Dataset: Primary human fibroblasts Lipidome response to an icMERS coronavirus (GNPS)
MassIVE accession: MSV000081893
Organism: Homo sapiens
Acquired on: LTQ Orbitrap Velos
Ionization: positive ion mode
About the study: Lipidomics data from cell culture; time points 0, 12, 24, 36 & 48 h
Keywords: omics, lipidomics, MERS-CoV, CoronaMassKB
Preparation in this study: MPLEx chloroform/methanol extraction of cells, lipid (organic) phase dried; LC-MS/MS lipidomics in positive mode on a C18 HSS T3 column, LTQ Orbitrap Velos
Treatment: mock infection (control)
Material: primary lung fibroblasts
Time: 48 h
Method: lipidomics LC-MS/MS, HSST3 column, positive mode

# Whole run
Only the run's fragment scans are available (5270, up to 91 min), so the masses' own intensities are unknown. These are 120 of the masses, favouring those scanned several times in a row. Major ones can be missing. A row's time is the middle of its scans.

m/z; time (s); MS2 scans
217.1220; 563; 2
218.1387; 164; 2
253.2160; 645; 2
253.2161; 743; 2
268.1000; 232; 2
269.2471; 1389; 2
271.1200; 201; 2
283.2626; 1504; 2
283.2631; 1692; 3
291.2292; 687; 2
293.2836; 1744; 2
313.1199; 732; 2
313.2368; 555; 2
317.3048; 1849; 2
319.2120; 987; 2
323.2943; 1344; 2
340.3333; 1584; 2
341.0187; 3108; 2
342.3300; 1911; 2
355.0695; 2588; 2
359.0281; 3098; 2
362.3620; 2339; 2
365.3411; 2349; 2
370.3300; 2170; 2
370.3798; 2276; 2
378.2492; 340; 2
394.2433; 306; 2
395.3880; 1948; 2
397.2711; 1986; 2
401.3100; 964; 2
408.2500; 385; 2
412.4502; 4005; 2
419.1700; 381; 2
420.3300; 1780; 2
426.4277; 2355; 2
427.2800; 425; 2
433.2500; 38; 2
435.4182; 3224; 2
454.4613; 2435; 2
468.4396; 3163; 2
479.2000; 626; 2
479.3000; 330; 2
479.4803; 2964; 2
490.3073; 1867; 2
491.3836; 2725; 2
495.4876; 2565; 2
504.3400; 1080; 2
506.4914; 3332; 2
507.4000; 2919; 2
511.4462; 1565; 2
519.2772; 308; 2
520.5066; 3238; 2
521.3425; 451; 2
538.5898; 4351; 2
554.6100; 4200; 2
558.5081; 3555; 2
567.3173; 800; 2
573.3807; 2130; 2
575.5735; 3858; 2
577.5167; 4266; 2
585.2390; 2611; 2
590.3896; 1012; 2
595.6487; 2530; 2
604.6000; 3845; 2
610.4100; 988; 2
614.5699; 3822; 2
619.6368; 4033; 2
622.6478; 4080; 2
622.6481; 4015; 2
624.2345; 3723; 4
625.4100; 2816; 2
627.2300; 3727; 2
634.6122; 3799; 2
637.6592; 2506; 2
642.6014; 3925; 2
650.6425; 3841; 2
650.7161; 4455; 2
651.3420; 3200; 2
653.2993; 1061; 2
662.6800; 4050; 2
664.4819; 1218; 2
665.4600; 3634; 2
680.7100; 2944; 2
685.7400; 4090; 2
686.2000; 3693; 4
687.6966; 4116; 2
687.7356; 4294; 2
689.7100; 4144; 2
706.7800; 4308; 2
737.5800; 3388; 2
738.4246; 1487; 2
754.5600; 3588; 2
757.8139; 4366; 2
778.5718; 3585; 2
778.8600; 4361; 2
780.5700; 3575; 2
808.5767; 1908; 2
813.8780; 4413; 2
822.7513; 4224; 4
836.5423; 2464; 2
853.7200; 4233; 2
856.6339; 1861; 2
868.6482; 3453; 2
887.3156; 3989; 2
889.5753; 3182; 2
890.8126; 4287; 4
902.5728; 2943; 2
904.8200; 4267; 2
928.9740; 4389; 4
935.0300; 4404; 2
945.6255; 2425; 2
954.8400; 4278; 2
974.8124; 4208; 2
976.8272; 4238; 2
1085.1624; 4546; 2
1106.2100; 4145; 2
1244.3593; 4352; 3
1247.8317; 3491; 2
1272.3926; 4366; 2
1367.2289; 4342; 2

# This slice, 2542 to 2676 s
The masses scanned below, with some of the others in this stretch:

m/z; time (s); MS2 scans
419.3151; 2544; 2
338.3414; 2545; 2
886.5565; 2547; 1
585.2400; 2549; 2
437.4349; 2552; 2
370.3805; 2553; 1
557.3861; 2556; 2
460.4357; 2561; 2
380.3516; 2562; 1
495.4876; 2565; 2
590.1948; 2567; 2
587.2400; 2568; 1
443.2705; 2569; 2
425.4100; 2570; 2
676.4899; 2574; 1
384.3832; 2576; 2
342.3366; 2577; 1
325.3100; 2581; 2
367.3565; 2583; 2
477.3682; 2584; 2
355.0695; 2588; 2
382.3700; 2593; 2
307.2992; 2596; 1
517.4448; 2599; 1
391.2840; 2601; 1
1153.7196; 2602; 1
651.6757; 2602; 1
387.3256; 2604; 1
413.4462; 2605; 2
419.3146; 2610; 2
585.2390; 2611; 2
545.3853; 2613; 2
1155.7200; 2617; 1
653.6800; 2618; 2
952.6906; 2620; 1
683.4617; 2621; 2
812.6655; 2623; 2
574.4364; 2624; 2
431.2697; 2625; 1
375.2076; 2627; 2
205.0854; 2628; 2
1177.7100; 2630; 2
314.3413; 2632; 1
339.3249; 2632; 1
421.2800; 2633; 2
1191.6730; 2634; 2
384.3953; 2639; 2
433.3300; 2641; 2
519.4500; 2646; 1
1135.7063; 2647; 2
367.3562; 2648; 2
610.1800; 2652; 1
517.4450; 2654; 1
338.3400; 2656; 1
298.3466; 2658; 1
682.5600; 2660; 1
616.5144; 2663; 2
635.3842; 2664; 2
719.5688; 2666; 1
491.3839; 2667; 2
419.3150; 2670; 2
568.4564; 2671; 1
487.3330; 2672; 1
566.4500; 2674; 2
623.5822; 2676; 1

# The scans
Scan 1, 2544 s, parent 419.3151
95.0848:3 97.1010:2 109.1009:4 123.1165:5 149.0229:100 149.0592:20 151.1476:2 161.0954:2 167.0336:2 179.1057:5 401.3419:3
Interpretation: C26H43O4+; most likely C26H42O4 as [M+H]+. No structure assigned. Estimated probability 0.93.
Peak formulas, by exact mass: 179.1057 C11H15O2+; 149.0592 C9H9O2+; 149.0229 C8H5O3+; 123.1165 C9H15+

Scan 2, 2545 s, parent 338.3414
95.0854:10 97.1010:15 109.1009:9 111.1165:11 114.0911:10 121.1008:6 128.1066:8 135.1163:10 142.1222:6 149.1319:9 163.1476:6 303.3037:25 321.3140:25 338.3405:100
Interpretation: C22H44NO+; most likely C22H43NO as [M+H]+. No structure assigned. Estimated probability 0.97.
Peak formulas, by exact mass: 338.3405 precursor; 321.3140 C22H41O+; 303.3037 C22H39+; 163.1476 C12H19+; 149.1319 C11H17+; 142.1222 C8H16NO+; 135.1163 C10H15+; 128.1066 C7H14NO+; 121.1008 C9H13+; 114.0911 C6H12NO+; 111.1165 C8H15+; 109.1009 C8H13+; 97.1010 C7H13+; 95.0854 C7H11+

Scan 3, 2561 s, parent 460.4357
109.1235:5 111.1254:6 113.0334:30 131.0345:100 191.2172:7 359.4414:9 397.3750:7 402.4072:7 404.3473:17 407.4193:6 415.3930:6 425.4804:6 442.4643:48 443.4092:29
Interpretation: Losses from the precursor: NH3 to 443.4092. By mass alone: 113.0334 C4H5N2O2+. No confident formula. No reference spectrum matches.

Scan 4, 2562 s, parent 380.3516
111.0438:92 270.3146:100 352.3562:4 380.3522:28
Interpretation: C24H46NO2+; most likely C24H45NO2 as [M+H]+. No structure assigned. Estimated probability 0.92.
Peak formulas, by exact mass: 380.3522 precursor; 270.3146 C18H40N+; 111.0438 C6H7O2+
Structure candidates for C24H45NO2 [M+H]+, most likely first: CCCCCCCCCCCCCCCCCCNCc1ccc(CO)o1 (in silico) 0.23; other 0.77

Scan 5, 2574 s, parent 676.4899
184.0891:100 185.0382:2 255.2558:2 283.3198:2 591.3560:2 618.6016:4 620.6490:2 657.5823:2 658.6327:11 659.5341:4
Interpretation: Candidate ion formulas, none certain: C36H71NO8P+ 0.11. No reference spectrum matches.

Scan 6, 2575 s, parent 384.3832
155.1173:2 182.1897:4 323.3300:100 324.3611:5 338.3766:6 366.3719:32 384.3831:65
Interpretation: C24H50NO2+; most likely C24H49NO2 as [M+H]+. No structure assigned. Estimated probability 0.81.
Peak formulas, by exact mass: 384.3831 precursor; 366.3719 C24H48NO+; 338.3766 C23H48N+; 324.3611 C22H46N+; 323.3300 C22H43O+
Structure candidates for C24H49NO2 [M+H]+, most likely first: NAE 22:0, CCCCCCCCCCCCCCCCCCCCCC(=O)NCCO 0.29; other 0.71

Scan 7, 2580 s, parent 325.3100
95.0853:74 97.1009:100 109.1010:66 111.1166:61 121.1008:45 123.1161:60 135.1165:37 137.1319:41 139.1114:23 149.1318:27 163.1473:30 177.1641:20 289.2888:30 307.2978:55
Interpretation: The ion is C21H41O2+. Estimated probability 0.99.
Peak formulas, by exact mass: 307.2978 C21H39O+; 289.2888 C21H37+; 177.1641 C13H21+; 163.1473 C12H19+; 149.1318 C11H17+; 139.1114 C9H15O+; 137.1319 C10H17+; 135.1165 C10H15+; 123.1161 C9H15+; 121.1008 C9H13+; 111.1166 C8H15+; 109.1010 C8H13+; 97.1009 C7H13+; 95.0853 C7H11+

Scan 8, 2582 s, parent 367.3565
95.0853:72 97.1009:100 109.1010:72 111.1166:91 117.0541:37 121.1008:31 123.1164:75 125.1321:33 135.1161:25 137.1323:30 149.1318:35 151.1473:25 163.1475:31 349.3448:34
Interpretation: C24H47O2+; most likely C24H46O2 as [M+H]+. No structure assigned. Estimated probability 0.92.
Peak formulas, by exact mass: 349.3448 C24H45O+; 163.1475 C12H19+; 151.1473 C11H19+; 149.1318 C11H17+; 137.1323 C10H17+; 135.1161 C10H15+; 125.1321 C9H17+; 123.1164 C9H15+; 121.1008 C9H13+; 111.1166 C8H15+; 109.1010 C8H13+; 97.1009 C7H13+; 95.0853 C7H11+

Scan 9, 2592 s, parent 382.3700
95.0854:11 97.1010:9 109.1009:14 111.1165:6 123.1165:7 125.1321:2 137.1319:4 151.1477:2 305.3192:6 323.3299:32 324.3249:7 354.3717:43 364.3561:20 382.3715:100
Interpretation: Candidate ion formulas, none certain: C24H48NO2+ 0.81. Top candidate: [M+H]+ of C24H47NO2. Under C24H48NO2+: assigned ions: 364.3561 C24H46NO+, 354.3717 C23H48NO+, 324.3249 C21H42NO+, 323.3299 C22H43O+, 305.3192 C22H41+, 151.1477 C11H19+, 137.1319 C10H17+, 125.1321 C9H17+, 123.1165 C9H15+, 111.1165 C8H15+, 109.1009 C8H13+, 97.1010 C7H13+, 95.0854 C7H11+. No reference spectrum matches.

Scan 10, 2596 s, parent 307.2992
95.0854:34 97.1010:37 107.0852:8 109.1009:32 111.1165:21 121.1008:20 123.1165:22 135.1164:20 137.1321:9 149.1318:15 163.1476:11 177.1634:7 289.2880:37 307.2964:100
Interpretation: The ion is C21H39O+. Estimated probability 1.00.
Peak formulas, by exact mass: 307.2964 precursor; 289.2880 C21H37+; 177.1634 C13H21+; 163.1476 C12H19+; 149.1318 C11H17+; 137.1321 C10H17+; 135.1164 C10H15+; 123.1165 C9H15+; 121.1008 C9H13+; 111.1165 C8H15+; 109.1009 C8H13+; 107.0852 C8H11+; 97.1010 C7H13+; 95.0854 C7H11+

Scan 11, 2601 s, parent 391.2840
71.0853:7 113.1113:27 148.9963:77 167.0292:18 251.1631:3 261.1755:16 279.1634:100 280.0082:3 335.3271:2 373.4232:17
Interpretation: C24H39O4+; most likely C24H38O4 as [M+H]+. No structure assigned. Much of the strong signal is not assigned to this ion.

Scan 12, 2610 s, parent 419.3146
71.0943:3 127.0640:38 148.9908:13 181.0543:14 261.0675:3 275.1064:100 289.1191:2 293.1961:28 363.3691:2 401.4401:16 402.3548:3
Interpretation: The ion is C26H43O4+. A better scan would help confirm this. Much of the strong signal is not assigned to this ion.

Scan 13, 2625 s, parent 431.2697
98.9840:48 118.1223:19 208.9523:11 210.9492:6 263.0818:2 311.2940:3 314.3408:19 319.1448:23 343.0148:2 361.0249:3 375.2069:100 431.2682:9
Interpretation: Losses from the precursor: C4H8 to 375.2069. By mass alone: 118.1223 C6H16NO+. No confident formula. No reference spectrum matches.

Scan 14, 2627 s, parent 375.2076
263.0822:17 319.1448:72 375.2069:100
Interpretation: Losses from the precursor: C4H8 to 319.1448. Candidate ion formulas, none certain: C22H32O3P+ 0.13; C23H32ClO2+ 0.08. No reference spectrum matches.

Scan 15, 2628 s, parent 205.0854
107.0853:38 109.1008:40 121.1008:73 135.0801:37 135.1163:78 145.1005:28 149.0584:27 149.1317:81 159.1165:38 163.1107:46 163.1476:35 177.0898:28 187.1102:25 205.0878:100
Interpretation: The ion is C12H13O3+. A better scan would help confirm this.

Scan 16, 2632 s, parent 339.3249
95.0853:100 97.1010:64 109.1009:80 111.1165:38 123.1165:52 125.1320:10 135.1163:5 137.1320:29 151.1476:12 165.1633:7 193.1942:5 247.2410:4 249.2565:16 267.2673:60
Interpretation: C22H43O2+; most likely C22H42O2 as [M+H]+. No structure assigned. Estimated probability 0.70.
Peak formulas, by exact mass: 267.2673 C18H35O+; 249.2565 C18H33+; 193.1942 C14H25+; 165.1633 C12H21+; 151.1476 C11H19+; 137.1320 C10H17+; 135.1163 C10H15+; 125.1320 C9H17+; 123.1165 C9H15+; 111.1165 C8H15+; 109.1009 C8H13+; 97.1010 C7H13+; 95.0853 C7H11+

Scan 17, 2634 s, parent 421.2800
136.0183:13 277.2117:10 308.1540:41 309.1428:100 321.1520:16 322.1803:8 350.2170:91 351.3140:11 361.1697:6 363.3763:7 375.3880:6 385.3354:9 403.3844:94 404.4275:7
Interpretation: Best ion formula, uncertain: C27H37N2O2+. A better scan would help confirm this.

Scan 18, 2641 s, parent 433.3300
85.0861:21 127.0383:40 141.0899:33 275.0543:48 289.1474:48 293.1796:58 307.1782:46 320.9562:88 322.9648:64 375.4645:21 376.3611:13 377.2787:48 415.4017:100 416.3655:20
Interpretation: Best ion formula, uncertain: C27H45O4+. Much of the strong signal is not assigned to this ion.

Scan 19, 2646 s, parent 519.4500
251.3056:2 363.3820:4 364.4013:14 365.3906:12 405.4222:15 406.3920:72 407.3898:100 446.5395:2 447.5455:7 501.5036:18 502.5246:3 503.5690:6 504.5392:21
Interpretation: Candidate ion formulas, none certain: C32H59N2O3+ 0.38. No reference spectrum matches.

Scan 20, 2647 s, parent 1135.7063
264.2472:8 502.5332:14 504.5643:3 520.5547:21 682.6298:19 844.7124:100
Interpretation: C57H103N2O20+; most likely C57H104N2O21 as [M+H-H2O]+. No structure assigned. A better scan would help confirm this. Estimated probability 0.75.
Peak formulas, by exact mass: 682.6298 C42H84NO5+; 502.5332 C35H68N+
Structure candidates for C57H104N2O21 [M+H-H2O]+, most likely first: GM3 d18:1/16:0, CCCCCCCCCCCCCC=CC(O)C(COC1OC(CO)C(OC2OC(CO)C(O)C(OC3(C(=O)O)CC(O)C(NC(C)=O)C(C(O)C(O)CO)O3)C2O)C(O)C1O)NC(=O)CCCCCCCCCCCCCCC 0.21; other 0.79

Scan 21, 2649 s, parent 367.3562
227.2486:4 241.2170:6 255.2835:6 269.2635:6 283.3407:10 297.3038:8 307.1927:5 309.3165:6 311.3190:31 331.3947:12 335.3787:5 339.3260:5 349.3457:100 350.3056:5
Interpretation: A weak lead: FA 24:1, C24H46O2, [M+H]+. Estimated probability 0.69.
Peak formulas, by exact mass: 349.3457 C24H45O+; 339.3260 C22H43O2+; 309.3165 C21H41O+; 241.2170 C15H29O2+

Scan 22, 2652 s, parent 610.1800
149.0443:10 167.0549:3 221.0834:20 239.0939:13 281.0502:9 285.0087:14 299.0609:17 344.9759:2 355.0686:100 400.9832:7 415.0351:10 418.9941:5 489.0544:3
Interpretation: Reads as siloxane background ion. A better scan would help confirm this. Estimated probability 0.93.

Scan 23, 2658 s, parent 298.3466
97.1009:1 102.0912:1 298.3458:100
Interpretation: Best ion formula, uncertain: C20H44N+. Estimated probability 0.81. Likely class: Organonitrogen compounds.
Peak formulas, by exact mass: 298.3458 precursor; 97.1009 C7H13+

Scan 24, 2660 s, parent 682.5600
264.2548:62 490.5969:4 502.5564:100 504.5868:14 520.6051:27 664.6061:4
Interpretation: Reads as inorganic or metal-containing ion. Estimated probability 0.80.

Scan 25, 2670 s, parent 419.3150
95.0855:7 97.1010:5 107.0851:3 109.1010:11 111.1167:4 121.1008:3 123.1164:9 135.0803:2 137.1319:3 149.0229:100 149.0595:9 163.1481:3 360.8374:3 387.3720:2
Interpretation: C26H43O4+; most likely C26H42O4 as [M+H]+. No structure assigned. Estimated probability 0.91.
Peak formulas, by exact mass: 149.0595 C9H9O2+; 149.0229 C8H5O3+; 123.1164 C9H15+; 109.1010 C8H13+; 97.1010 C7H13+; 95.0855 C7H11+

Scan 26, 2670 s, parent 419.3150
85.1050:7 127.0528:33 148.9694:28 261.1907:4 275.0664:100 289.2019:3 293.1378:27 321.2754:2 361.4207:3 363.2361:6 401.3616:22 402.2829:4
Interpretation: The ion is C26H43O4+. A better scan would help confirm this. Much of the strong signal is not assigned to this ion.

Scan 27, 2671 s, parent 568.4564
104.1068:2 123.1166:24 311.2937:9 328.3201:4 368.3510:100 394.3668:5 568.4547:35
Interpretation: C33H62NO6+; most likely C33H61NO6 as [M+H]+. No structure assigned. Estimated probability 0.82.
Peak formulas, by exact mass: 568.4547 precursor; 394.3668 C25H48NO2+; 368.3510 C23H46NO2+; 328.3201 C20H42NO2+; 311.2937 C20H39O2+; 123.1166 C9H15+
Structure candidates for C33H61NO6 [M+H]+, most likely first: CCCCCCCCCCCCCCCCCC(=O)OCCN1C(C)(C)CC(OC(=O)CCC(=O)O)CC1(C)C (in silico) 0.21; other 0.79

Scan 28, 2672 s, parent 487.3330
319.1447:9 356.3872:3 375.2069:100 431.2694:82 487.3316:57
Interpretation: C30H48O3P+; most likely C30H47O3P as [M+H]+. No structure assigned. Estimated probability 0.96. Likely class: Benzene and substituted derivatives.
Peak formulas, by exact mass: 487.3316 precursor; 431.2694 C26H40O3P+; 375.2069 C22H32O3P+; 319.1447 C18H24O3P+
Structure candidates for C30H47O3P [M+H]+, most likely first: CCP(=O)(Oc1ccc(C(C)(C)C)cc1C(C)(C)C)Oc1ccc(C(C)(C)C)cc1C(C)(C)C (in silico) 0.08; bis(2,4-ditert-butyl-6-methylphenyl) hydrogen phosphite, Cc1cc(C(C)(C)C)cc(C(C)(C)C)c1OP(O)Oc1c(C)cc(C(C)(C)C)cc1C(C)(C)C 0.06; bis(2,4-ditert-butylphenyl) ethyl phosphite, CCOP(Oc1ccc(C(C)(C)C)cc1C(C)(C)C)Oc1ccc(C(C)(C)C)cc1C(C)(C)C 0.04; bis(2,6-ditert-butyl-4-methylphenyl) hydrogen phosphite, Cc1cc(C(C)(C)C)c(OP(O)Oc2c(C(C)(C)C)cc(C)cc2C(C)(C)C)c(C(C)(C)C)c1 0.04; other 0.78

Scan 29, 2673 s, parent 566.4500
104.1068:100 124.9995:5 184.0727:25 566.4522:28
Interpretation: Best ion formula, uncertain: C30H65NO6P+. A better scan would help confirm this. Estimated probability 0.55.
Peak formulas, by exact mass: 566.4522 precursor; 184.0727 C5H15NO4P+; 124.9995 C2H6O4P+; 104.1068 C5H14NO+

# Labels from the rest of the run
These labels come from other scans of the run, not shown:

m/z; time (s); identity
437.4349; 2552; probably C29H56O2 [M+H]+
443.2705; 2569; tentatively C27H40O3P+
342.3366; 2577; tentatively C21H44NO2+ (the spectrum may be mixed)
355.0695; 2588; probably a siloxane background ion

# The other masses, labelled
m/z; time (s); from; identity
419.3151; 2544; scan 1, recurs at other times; probably C26H42O4 [M+H]+ (perhaps background, or a peak's tail)
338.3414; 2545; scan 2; probably C22H43NO [M+H]+
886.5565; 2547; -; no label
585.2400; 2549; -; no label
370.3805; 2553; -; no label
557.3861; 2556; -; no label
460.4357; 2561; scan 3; no label
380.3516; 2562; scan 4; probably C24H45NO2 [M+H]+
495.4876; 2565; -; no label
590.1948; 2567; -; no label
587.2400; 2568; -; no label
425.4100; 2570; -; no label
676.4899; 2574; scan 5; no label
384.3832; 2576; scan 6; probably C24H49NO2 [M+H]+
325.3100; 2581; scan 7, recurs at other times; C21H41O2+ (perhaps background, or a peak's tail)
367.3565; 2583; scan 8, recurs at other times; probably C24H46O2 [M+H]+ (perhaps background, or a peak's tail)
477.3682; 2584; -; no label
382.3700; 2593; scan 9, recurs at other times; no label (perhaps background, or a peak's tail)
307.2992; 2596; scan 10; C21H39O+
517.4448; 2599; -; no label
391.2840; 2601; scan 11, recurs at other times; probably C24H38O4 [M+H]+ (the spectrum may be mixed) (perhaps background, or a peak's tail)
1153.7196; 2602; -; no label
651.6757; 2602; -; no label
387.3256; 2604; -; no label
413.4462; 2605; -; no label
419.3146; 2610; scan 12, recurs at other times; probably C26H43O4+ (the spectrum may be mixed) (perhaps background, or a peak's tail)
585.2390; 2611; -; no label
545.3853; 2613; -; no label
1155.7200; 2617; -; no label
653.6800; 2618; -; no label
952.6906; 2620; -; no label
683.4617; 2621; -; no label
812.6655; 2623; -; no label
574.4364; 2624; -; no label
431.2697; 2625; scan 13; no label
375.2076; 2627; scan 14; no label
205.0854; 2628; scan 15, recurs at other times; probably C12H13O3+ (perhaps background, or a peak's tail)
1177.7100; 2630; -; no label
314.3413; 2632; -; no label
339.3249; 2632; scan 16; probably C22H42O2 [M+H]+
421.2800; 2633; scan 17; tentatively C27H37N2O2+
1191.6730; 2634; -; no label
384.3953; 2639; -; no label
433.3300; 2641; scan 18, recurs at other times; tentatively C27H45O4+ (the spectrum may be mixed) (perhaps background, or a peak's tail)
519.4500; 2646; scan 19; no label
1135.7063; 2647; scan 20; probably C57H104N2O21 [M+H-H2O]+
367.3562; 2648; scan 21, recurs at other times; tentatively FA 24:1, C24H46O2 [M+H]+ (perhaps background, or a peak's tail)
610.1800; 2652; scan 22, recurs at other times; probably a siloxane background ion (perhaps background, or a peak's tail)
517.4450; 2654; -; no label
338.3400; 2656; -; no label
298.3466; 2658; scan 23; tentatively C20H44N+
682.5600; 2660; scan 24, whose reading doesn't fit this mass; no label
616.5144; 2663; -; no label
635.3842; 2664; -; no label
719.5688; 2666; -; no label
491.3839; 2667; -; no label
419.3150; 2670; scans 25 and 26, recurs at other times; probably C26H42O4 [M+H]+ (perhaps background, or a peak's tail)
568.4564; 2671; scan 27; probably C33H61NO6 [M+H]+
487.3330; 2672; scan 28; probably C30H47O3P [M+H]+
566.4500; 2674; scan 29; tentatively C30H65NO6P+
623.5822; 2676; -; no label